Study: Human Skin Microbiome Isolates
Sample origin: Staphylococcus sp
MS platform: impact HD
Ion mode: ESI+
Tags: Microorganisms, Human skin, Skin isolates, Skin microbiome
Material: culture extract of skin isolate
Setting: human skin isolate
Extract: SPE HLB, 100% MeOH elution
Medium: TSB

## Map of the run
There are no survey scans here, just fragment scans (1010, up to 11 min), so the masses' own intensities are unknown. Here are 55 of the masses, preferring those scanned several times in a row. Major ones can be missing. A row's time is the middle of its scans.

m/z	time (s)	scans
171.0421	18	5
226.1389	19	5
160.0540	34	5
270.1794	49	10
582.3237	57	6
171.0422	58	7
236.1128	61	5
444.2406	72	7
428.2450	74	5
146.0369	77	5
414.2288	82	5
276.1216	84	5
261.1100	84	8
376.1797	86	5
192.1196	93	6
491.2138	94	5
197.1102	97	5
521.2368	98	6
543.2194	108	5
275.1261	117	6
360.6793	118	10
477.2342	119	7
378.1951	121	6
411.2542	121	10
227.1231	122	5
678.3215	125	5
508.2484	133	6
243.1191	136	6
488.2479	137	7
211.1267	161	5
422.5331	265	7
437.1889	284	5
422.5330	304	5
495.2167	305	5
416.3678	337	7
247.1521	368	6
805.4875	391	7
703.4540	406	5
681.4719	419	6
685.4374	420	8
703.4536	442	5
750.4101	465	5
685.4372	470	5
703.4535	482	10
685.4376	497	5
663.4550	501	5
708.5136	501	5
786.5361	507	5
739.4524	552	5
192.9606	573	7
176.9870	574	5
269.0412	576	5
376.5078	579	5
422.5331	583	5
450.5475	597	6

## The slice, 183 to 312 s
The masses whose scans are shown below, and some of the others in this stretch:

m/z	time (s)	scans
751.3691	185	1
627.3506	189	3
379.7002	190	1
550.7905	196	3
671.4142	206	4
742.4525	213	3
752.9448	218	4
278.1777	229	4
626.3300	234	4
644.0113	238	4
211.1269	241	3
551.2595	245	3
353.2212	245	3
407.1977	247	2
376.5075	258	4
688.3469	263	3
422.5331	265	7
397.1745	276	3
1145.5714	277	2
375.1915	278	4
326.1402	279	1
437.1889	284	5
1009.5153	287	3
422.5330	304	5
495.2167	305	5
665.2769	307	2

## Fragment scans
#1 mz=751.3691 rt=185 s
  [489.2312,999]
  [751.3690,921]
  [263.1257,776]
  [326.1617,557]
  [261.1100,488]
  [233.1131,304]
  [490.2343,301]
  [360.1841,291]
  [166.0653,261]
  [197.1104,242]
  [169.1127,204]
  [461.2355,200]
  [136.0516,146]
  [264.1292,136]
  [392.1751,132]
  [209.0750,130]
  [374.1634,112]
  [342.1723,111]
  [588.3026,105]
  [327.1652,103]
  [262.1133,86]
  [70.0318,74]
Best ion formula, uncertain: C38H51N6O10+. The call may need more than this one scan.
Structure candidates for C38H50N6O10 [M+H]+, most likely first: CC(C)C(NC(=O)C1CCCN1C(=O)C(N)Cc1ccc(O)cc1)C(=O)NC(CCC(=O)O)C(=O)N1CCCC1C(=O)NC(Cc1ccccc1)C(=O)O: 0.42 | not listed: 0.58
Annotated peaks: 136.0516 = C8H8O2+• | 166.0653 = C12H8N+ | 233.1131 = C9H17N2O5+ | 261.1100 = C11H13N6O2+ | 263.1257 = C11H15N6O2+ | 326.1617 = C17H20N5O2+ | 392.1751 = C26H22N3O+ | 461.2355 = C18H33N6O8+ | 489.2312 = C19H33N6O9+ | 588.3026 = C29H42N5O8+ loss of C9H9NO2 | 751.3690 = C38H51N6O10+ precursor

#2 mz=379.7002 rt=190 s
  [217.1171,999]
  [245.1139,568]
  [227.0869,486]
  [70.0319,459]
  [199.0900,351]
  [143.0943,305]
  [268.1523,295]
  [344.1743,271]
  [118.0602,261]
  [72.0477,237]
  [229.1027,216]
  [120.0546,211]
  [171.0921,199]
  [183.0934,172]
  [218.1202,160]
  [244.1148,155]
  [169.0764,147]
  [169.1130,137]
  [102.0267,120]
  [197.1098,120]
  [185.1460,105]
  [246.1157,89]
Fragments with one fitting formula: 171.0921 C11H11N2+, 169.0764 C11H9N2+.

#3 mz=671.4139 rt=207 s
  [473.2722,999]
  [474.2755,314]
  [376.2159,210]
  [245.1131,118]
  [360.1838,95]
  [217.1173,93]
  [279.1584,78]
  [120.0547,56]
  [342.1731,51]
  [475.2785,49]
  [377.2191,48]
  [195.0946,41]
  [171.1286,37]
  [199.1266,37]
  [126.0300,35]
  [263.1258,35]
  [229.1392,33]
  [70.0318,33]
Best ion formula, uncertain: C35H55N6O7+. The call may need more than this one scan.
Annotated peaks: 120.0547 = C6H6N3+ | 245.1131 = C10H17N2O5+ | 279.1584 = C16H23O4+ | 473.2722 = C20H37N6O7+ loss of C15H18

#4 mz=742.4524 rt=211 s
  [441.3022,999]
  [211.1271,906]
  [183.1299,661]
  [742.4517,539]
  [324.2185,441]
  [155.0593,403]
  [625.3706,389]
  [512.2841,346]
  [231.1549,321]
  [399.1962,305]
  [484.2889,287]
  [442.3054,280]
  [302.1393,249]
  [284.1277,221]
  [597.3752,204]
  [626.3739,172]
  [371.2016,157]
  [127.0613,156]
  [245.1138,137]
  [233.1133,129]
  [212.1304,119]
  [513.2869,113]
Best ion formula, uncertain: C38H60N7O8+. The call may need more than this one scan.
Structure candidates for C38H59N7O8 [M+H]+, most likely first: CCC(C)C(NC(=O)C(NC(=O)C1CCCN1C(=O)C(Cc1ccccc1)NC(=O)C1CCCN1C(=O)CN)C(C)CC)C(=O)NC(C(=O)O)C(C)C: 0.13 | CCC(C)C(NC(=O)C1CCCN1C(=O)C(Cc1ccccc1)NC(=O)C1CCCN1C(=O)CN)C(=O)NC(CC(C)C)C(=O)NC(C(=O)O)C(C)C: 0.07 | not listed: 0.80
Annotated peaks: 127.0613 = C4H7N4O+ | 233.1133 = C9H17N2O5+ | 284.1277 = C17H18NO3+ | 324.2185 = C19H26N5+ | 371.2016 = C26H27O2+ | 399.1962 = C27H27O3+ | 597.3752 = C32H49N6O5+ loss of C6H11NO3 | 625.3706 = C33H49N6O6+ loss of C5H11NO2 | 742.4517 = C38H60N7O8+ precursor

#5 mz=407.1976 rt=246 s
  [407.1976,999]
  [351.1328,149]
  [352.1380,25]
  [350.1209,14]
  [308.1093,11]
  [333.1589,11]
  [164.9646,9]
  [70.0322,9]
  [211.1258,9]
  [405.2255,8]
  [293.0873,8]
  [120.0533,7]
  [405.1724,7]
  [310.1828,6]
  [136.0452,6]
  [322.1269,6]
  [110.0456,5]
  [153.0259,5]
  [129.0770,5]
Candidate ion formulas, none certain: C24H27N2O4+, score 0.30.

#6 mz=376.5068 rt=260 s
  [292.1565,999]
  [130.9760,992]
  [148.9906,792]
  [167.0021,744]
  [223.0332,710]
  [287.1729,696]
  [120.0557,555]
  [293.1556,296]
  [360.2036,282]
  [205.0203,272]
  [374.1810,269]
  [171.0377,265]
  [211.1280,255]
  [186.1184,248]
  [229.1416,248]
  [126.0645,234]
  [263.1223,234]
Reads as inorganic or metal-containing ion. This scan alone may not settle the call.

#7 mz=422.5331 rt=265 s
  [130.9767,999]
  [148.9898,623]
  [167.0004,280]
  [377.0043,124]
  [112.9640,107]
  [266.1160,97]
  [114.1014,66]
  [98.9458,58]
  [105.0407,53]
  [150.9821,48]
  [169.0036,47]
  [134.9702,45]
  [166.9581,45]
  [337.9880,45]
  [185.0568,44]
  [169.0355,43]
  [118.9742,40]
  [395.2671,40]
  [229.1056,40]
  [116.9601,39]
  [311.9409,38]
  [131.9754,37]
Reads as inorganic or metal-containing ion.

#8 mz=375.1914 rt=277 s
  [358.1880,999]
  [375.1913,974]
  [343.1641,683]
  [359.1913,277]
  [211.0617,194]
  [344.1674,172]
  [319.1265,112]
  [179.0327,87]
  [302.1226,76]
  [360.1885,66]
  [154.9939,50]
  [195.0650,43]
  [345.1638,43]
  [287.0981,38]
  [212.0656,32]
Best ion formula, uncertain: C20H27N2O5+. Another ion of the same compound would help confirm this.
Annotated peaks: 195.0650 = C10H11O4+ loss of C10H16N2O | 343.1641 = C19H23N2O4+ loss of CH4O | 358.1880 = C20H26N2O4+• | 375.1913 = C20H27N2O5+ precursor

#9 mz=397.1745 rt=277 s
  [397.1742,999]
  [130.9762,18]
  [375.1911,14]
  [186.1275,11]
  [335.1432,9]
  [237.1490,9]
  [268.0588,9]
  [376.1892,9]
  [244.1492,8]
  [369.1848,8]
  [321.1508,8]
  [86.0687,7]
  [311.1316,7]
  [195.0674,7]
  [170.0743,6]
Best ion formula, uncertain: C20H26N2NaO5+. This scan alone may not settle the call.

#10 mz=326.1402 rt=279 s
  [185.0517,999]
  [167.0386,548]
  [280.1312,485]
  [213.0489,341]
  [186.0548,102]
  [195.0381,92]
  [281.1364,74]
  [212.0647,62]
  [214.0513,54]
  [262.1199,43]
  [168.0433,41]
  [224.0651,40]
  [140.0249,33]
Best ion formula, uncertain: C19H20NO4+. Much of the strong signal is not assigned to this ion.

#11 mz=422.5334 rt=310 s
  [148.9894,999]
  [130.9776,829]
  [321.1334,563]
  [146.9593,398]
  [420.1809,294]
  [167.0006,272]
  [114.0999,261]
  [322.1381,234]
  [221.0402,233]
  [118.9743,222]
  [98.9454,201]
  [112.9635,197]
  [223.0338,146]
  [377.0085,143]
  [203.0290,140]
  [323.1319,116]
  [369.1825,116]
Reads as inorganic or metal-containing ion. This scan alone may not settle the call.

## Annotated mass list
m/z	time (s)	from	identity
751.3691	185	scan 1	tentatively C38H51N6O10+
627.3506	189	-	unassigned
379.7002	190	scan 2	unassigned
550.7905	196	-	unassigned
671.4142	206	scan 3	tentatively C35H55N6O7+
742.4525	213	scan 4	tentatively C38H60N7O8+
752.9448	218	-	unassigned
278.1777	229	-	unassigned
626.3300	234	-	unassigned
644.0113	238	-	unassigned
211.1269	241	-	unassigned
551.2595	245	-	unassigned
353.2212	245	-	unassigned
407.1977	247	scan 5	unassigned
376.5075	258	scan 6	probably an inorganic or metal-containing ion
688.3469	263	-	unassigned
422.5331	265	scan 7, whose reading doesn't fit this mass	unassigned
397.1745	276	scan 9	tentatively C20H26N2NaO5+
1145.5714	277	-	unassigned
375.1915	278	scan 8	tentatively C20H27N2O5+
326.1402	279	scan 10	tentatively C19H20NO4+ (the spectrum may be mixed)
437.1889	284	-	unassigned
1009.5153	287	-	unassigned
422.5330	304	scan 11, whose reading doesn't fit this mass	unassigned
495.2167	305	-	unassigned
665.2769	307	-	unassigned